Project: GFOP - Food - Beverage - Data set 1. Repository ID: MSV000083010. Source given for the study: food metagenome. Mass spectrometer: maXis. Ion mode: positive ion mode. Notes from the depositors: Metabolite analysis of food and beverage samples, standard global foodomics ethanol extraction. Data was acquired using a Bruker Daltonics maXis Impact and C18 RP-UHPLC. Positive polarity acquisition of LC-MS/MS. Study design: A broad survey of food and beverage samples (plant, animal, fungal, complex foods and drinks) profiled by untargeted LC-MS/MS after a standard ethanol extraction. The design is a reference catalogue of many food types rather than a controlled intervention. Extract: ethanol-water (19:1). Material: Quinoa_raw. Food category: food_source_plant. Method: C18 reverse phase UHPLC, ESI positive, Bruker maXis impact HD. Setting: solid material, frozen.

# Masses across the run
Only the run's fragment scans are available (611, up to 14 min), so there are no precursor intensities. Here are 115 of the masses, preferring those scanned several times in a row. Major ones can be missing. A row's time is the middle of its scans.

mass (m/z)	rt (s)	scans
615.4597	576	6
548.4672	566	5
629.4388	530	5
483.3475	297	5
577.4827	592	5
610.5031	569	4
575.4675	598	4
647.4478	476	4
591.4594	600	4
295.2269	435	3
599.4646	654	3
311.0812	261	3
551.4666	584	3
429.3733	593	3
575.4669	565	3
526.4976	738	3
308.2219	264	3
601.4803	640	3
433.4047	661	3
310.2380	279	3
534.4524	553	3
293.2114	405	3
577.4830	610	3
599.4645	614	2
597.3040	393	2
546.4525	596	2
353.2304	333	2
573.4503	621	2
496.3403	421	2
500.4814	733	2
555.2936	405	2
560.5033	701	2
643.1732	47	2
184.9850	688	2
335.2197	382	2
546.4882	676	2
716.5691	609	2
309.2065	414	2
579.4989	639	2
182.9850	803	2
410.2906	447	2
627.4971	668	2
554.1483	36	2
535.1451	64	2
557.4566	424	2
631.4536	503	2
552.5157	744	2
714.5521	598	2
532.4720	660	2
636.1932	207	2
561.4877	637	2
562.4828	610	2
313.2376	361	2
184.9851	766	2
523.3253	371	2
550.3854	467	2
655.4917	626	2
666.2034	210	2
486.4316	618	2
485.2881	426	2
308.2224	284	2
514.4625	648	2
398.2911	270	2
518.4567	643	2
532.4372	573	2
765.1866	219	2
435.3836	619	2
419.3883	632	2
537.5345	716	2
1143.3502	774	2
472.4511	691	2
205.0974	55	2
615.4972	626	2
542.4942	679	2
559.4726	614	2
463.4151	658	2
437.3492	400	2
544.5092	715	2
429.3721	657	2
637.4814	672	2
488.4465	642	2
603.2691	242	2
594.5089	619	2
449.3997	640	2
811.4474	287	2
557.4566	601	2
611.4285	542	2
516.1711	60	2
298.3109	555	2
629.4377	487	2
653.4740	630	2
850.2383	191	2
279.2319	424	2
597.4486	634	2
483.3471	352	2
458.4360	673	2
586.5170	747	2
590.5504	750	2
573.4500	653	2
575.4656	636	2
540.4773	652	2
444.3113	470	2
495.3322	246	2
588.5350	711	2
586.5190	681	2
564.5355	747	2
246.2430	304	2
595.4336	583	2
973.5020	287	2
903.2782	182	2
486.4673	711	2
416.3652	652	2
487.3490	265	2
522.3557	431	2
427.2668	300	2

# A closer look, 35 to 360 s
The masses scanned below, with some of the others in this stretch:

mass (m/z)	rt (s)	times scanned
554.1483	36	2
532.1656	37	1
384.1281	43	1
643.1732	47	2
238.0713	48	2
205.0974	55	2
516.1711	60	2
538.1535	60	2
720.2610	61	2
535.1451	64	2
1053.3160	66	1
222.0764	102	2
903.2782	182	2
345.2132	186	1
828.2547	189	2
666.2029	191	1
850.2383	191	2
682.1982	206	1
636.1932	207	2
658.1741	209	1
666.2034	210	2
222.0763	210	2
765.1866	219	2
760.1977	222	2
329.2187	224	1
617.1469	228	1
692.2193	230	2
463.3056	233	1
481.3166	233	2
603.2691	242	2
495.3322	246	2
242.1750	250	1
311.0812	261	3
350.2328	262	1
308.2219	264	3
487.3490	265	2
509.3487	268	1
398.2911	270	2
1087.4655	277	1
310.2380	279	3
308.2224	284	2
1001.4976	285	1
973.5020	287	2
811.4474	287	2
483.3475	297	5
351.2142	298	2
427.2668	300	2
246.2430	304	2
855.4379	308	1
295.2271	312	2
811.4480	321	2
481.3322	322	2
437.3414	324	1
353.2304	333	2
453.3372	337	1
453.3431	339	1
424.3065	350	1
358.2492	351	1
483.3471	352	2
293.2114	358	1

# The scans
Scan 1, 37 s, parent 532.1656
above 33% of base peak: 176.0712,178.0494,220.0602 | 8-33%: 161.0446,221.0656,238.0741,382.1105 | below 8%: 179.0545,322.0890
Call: Fragments with one fitting formula: 161.0446 C6H9O5+. No formula scored well. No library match.

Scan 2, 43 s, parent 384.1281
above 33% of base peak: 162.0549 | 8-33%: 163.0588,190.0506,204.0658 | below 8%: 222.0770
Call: Ion C17H22NO9+, likely [M+H]+ of C17H21NO9; structure open. Confidence 0.77.
Annotated peaks: 162.0549 = C9H8NO2+; 190.0506 = C10H8NO3+; 204.0658 = C11H10NO3+; 222.0770 = C11H12NO4+

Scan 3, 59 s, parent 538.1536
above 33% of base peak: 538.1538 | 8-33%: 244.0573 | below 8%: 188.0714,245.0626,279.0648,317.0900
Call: Ion C22H29NNaO13+, likely [M+Na]+ of C22H29NO13; structure open. Confidence 0.85.
Annotated peaks: 188.0714 = C11H10NO2+; 244.0573 = C10H12O7+•; 279.0648 = C17H11O4+; 317.0900 = C16H15NO6+•; 538.1538 = C22H29NNaO13+ (precursor)

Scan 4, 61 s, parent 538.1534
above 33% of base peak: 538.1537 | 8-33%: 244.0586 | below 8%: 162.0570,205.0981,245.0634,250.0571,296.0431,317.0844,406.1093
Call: Ion C22H29NNaO13+, likely [M+Na]+ of C22H29NO13; structure open. Confidence 0.79.
Annotated peaks: 244.0586 = C11H11NNaO4+; 317.0844 = C11H18NaO9+; 538.1537 = C22H29NNaO13+ (precursor)

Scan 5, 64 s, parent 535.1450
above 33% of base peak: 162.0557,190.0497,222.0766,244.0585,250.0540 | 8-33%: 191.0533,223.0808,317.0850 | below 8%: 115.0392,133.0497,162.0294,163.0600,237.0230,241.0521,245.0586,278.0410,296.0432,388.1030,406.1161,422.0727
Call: Fragments with one fitting formula: 162.0294 C7H4N3O2+, 133.0497 C5H9O4+, 115.0392 C5H7O3+. No formula scored well. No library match.

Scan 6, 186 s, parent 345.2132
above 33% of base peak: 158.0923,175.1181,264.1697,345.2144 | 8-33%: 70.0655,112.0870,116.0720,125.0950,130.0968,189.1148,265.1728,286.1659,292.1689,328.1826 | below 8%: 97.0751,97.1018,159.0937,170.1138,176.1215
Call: Fragments with one fitting formula: 158.0923 C6H12N3O2+, 112.0870 C5H10N3+, 97.1018 C7H13+, 70.0655 C4H8N+. No formula scored well. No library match.

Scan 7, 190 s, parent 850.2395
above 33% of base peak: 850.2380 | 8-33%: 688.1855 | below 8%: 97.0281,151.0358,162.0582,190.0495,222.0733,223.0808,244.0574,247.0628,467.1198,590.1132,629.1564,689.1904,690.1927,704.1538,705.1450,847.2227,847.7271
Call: Losses from the precursor: C6H10O5 to 688.1855. Fragments with one fitting formula: 97.0281 C5H5O2+. No formula scored well. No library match.

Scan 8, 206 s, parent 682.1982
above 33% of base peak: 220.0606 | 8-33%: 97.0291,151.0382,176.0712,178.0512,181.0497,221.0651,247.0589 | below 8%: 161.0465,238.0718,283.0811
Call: Best ion formula, uncertain: C30H36NO17+. Confidence 0.66.
Annotated peaks: 97.0291 = C5H5O2+; 151.0382 = C8H7O3+; 176.0712 = C10H10NO2+; 181.0497 = C9H9O4+; 220.0606 = C11H10NO4+; 238.0718 = C11H12NO5+; 283.0811 = C13H15O7+

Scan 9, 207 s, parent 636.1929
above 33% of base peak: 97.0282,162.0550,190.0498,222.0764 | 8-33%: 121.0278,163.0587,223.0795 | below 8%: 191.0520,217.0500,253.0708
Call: Best ion formula, uncertain: C29H34NO15+. Confidence 0.73.
Annotated peaks: 97.0282 = C5H5O2+; 121.0278 = C7H5O2+; 162.0550 = C9H8NO2+; 190.0498 = C10H8NO3+; 217.0500 = C12H9O4+; 222.0764 = C11H12NO4+; 253.0708 = C12H13O6+

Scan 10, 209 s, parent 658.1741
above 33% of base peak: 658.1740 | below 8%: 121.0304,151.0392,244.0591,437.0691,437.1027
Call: Best ion formula, uncertain: C29H33NNaO15+. Another ion of the same compound would help confirm this. Confidence 0.72.
Annotated peaks: 151.0392 = C8H7O3+; 244.0591 = C11H11NNaO4+; 437.0691 = C17H18NaO12+; 437.1027 = C27H17O6+; 658.1740 = C29H33NNaO15+ (precursor)

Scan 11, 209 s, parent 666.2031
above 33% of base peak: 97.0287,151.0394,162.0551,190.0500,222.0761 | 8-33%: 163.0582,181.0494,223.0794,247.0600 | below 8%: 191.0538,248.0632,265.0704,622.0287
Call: Ion C30H36NO16+, likely [M+H]+ of C30H35NO16; structure open. Confidence 0.82.
Annotated peaks: 97.0287 = C5H5O2+; 151.0394 = C8H7O3+; 162.0551 = C9H8NO2+; 181.0494 = C9H9O4+; 190.0500 = C10H8NO3+; 222.0761 = C11H12NO4+; 247.0600 = C13H11O5+; 265.0704 = C13H13O6+

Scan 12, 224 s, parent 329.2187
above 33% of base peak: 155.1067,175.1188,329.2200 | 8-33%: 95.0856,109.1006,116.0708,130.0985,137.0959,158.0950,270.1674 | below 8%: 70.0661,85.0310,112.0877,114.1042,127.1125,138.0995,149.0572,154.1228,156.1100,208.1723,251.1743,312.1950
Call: Best ion formula, uncertain: C15H29N4O4+. The call may need more than this one scan. Confidence 0.75.
Annotated peaks: 70.0661 = C4H8N+; 95.0856 = C7H11+; 109.1006 = C8H13+; 112.0877 = C5H10N3+; 116.0708 = C5H10NO2+; 127.1125 = C8H15O+; 130.0985 = C5H12N3O+; 137.0959 = C9H13O+; 154.1228 = C9H16NO+; 155.1067 = C9H15O2+; 175.1188 = C6H15N4O2+; 329.2200 = C15H29N4O4+ (precursor)

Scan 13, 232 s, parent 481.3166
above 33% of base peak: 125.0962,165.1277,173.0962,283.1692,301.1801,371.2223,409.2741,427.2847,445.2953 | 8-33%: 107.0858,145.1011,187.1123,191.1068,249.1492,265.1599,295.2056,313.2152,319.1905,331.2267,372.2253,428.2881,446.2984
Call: Likely Ecdysterone, CC(C)(O)CCC(O)C(C)(O)C1CCC2(O)C3=CC(=O)C4CC(O)C(O)CC4(C)C3CCC12C or a close isomer (C27H44O7, [M+H]+). Confidence 0.74.
Annotated peaks: 107.0858 = C8H11+; 125.0962 = C8H13O+; 145.1011 = C11H13+; 165.1277 = C11H17O+; 173.0962 = C12H13O+; 187.1123 = C13H15O+; 191.1068 = C12H15O2+; 249.1492 = C15H21O3+; 319.1905 = C19H27O4+; 331.2267 = C21H31O3+; 409.2741 = C27H37O3+; 427.2847 = C27H39O4+; 445.2953 = C27H41O5+

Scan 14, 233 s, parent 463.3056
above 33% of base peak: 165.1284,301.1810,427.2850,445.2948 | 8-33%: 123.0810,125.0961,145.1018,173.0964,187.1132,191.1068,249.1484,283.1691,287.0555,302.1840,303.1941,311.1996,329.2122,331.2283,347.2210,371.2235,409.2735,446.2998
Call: Appears at about the same time as scan 13, and together they fit one molecule, C27H44O7, as [M+H]+ there and [M+H-H2O]+ here. That would make the ion C27H43O6+.
Annotated peaks: 123.0810 = C8H11O+; 125.0961 = C8H13O+; 145.1018 = C11H13+; 165.1284 = C11H17O+; 173.0964 = C12H13O+; 191.1068 = C12H15O2+; 249.1484 = C15H21O3+; 301.1810 = C19H25O3+; 329.2122 = C21H29O3+; 331.2283 = C21H31O3+; 347.2210 = C21H31O4+; 409.2735 = C27H37O3+; 427.2850 = C27H39O4+; 445.2948 = C27H41O5+
Structure candidates, most likely first: CC(C)(O)CCC(O)C(C)(O)C1CCC2C3=CC(=O)C4CC(O)C(O)CC4(C)C3=CCC21C as [M+H]+ (5%); CC(C)(O)CCC(O)C(C)(O)C1CCC23CC12CCC1C3=CC(=O)C2CC(O)C(O)CC21C as [M+H]+ (3%); Ecdysterone, CC(C)(O)CCC(O)C(C)(O)C1CCC2(O)C3=CC(=O)C4CC(O)C(O)CC4(C)C3CCC12C as [M+H-H2O]+ (3%); none of these (89%)

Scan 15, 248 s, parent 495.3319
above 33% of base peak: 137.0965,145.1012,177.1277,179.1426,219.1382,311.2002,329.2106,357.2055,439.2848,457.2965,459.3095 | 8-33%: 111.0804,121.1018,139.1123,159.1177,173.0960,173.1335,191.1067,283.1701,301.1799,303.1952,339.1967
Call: [M+H]+ of C28H46O7; best candidate, uncertain: CC(CC(O)C(C)(O)C1CCC2(O)C3=C(CCC12C)C1(C)CC(O)C(O)CC1C(=O)C3)C(C)(C)O. Confidence 0.54.
Annotated peaks: 111.0804 = C7H11O+; 121.1018 = C9H13+; 137.0965 = C9H13O+; 139.1123 = C9H15O+; 145.1012 = C11H13+; 159.1177 = C12H15+; 173.0960 = C12H13O+; 173.1335 = C13H17+; 177.1277 = C12H17O+; 179.1426 = C12H19O+; 191.1067 = C12H15O2+; 219.1382 = C14H19O2+; 303.1952 = C19H27O3+; 459.3095 = C28H43O5+
Structure candidates for C28H46O7 [M+H]+, most likely first: CC(CC(O)C(C)(O)C1CCC2(O)C3=C(CCC12C)C1(C)CC(O)C(O)CC1C(=O)C3)C(C)(C)O (54%); Panuosterone, CC(C)C(C)(O)CC(O)C(C)(O)C1CCC2(O)C3=CC(=O)C4CC(O)C(O)CC4(C)C3CCC12C (20%); makisterone B, CC(CO)C(C)CC(O)C(C)(O)C1CCC2(O)C3=CC(=O)C4CC(O)C(O)CC4(C)C3CCC12C (9%); CC(CO)CC(C)C(O)C(C)(O)C1CCC2(O)C3=CC(=O)C4CC(O)C(O)CC4(C)C3CCC12C (4%); none of these (13%)

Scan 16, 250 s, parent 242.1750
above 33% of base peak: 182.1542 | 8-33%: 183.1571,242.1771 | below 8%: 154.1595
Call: Ion C13H24NO3+, likely [M+H]+ of C13H23NO3; structure open. Confidence 0.74.
Annotated peaks: 154.1595 = C10H20N+; 182.1542 = C11H20NO+; 242.1771 = C13H24NO3+ (precursor)

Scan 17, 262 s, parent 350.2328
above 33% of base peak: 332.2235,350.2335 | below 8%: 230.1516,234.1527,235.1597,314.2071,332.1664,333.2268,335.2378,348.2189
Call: Losses from the precursor: H2O to 332.2235. Formula candidates: C20H32NO4+, score 0.95. The first would be C20H31NO4 as [M+H]+. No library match.

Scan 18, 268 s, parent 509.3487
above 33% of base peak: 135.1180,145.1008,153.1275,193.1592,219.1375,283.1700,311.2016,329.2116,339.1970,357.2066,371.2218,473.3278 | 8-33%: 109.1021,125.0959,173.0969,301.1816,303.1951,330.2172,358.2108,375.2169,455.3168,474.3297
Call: Ion C29H49O7+, likely [M+H]+ of C29H48O7; structure open.

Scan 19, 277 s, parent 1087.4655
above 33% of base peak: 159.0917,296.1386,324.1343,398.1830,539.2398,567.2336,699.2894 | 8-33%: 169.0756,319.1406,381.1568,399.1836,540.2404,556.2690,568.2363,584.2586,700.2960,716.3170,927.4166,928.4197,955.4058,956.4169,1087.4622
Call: Fragments with one fitting formula: 159.0917 C10H11N2+. No formula scored well. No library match.

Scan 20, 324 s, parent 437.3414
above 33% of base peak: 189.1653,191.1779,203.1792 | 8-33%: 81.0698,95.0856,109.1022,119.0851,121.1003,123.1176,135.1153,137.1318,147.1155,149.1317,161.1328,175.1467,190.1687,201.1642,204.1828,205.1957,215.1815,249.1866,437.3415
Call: Fragments with one fitting formula: 161.1328 C12H17+, 119.0851 C9H11+, 95.0856 C7H11+, 81.0698 C6H9+. No formula scored well. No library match.

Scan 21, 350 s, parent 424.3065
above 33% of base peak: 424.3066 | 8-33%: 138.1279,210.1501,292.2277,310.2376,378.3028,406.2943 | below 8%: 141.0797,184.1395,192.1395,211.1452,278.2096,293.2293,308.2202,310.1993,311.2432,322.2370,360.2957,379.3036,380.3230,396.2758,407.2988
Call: Ion C24H42NO5+, likely [M+H]+ of C24H41NO5; structure open.

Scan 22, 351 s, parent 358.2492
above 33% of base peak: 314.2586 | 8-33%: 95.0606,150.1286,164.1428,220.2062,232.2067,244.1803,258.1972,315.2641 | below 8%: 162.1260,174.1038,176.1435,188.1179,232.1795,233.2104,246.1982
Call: Best ion formula, uncertain: C21H32N3O2+. Confidence 0.76.
Annotated peaks: 95.0606 = C5H7N2+; 150.1286 = C10H16N+; 164.1428 = C11H18N+; 176.1435 = C12H18N+; 188.1179 = C11H14N3+; 220.2062 = C15H26N+; 232.2067 = C16H26N+; 244.1803 = C15H22N3+; 258.1972 = C16H24N3+; 314.2586 = C20H32N3+

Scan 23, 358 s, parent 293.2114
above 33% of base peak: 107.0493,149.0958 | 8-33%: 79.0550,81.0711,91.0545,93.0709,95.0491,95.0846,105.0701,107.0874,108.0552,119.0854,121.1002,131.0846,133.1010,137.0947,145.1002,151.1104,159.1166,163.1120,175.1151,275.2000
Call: Ion C18H29O3+, likely [M+H]+ of C18H28O3; structure open. Confidence 0.73.
Annotated peaks: 79.0550 = C6H7+; 91.0545 = C7H7+; 93.0709 = C7H9+; 95.0491 = C6H7O+; 105.0701 = C8H9+; 107.0493 = C7H7O+; 119.0854 = C9H11+; 133.1010 = C10H13+; 149.0958 = C10H13O+; 159.1166 = C12H15+; 163.1120 = C11H15O+; 275.2000 = C18H27O2+

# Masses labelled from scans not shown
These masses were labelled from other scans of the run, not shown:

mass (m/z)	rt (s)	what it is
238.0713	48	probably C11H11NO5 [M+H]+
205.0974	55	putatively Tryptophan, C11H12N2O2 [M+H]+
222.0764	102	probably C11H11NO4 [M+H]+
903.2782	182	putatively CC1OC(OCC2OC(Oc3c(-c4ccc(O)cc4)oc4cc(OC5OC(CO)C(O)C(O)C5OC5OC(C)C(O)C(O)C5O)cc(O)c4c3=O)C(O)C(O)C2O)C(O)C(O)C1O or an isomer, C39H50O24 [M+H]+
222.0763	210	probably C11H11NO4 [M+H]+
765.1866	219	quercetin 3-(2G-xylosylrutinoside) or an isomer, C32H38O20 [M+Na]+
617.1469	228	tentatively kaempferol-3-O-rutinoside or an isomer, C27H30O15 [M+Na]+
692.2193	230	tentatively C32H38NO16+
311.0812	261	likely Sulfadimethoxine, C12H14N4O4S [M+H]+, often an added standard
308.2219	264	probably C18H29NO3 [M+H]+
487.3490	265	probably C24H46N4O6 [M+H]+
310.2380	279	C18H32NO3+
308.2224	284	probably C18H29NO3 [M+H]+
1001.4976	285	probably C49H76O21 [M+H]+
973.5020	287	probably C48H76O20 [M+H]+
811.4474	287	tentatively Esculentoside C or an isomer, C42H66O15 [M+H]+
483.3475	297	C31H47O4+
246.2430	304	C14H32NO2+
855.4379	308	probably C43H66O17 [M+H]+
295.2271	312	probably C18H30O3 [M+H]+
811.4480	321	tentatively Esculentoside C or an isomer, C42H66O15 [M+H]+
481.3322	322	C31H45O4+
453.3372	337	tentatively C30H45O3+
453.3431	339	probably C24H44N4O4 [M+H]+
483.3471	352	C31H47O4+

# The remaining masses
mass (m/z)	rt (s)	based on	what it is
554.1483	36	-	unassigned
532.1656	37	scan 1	unassigned
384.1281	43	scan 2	probably C17H21NO9 [M+H]+
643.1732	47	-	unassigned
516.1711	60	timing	probably [M+H]+ of the molecule that gives 538.1535 (C22H29NO13)
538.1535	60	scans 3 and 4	probably C22H29NO13 [M+Na]+
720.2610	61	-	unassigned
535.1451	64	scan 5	unassigned
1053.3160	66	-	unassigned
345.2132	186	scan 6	unassigned
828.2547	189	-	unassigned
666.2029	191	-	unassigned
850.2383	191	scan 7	unassigned
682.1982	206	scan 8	tentatively C30H36NO17+
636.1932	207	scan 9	tentatively C29H34NO15+
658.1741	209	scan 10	tentatively C29H33NNaO15+
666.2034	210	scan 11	probably C30H35NO16 [M+H]+
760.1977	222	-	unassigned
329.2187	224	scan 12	tentatively C15H29N4O4+
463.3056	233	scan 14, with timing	probably [M+H-H2O]+ of the molecule that gives 481.3166 (likely Ecdysterone or an isomer)
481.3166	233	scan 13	likely Ecdysterone or an isomer, C27H44O7 [M+H]+
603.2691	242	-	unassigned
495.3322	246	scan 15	tentatively CC(CC(O)C(C)(O)C1CCC2(O)C3=C(CCC12C)C1(C)CC(O)C(O)CC1C(=O)C3)C(C)(C)O, C28H46O7 [M+H]+
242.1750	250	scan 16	probably C13H23NO3 [M+H]+
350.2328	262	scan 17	unassigned
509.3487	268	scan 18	probably C29H48O7 [M+H]+
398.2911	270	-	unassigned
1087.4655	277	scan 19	unassigned
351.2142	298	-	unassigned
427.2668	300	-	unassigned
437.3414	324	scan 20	unassigned
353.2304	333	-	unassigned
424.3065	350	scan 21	probably C24H41NO5 [M+H]+
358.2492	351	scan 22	tentatively C21H32N3O2+
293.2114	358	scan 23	probably C18H28O3 [M+H]+

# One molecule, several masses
- At 60 s, 2 masses probably come from one molecule, C22H29NO13: 538.1535 [M+Na]+ and 516.1711 [M+H]+.
- At 233 s, 2 masses probably come from one molecule, likely Ecdysterone or an isomer (C27H44O7): 481.3166 [M+H]+ and 463.3056 [M+H-H2O]+.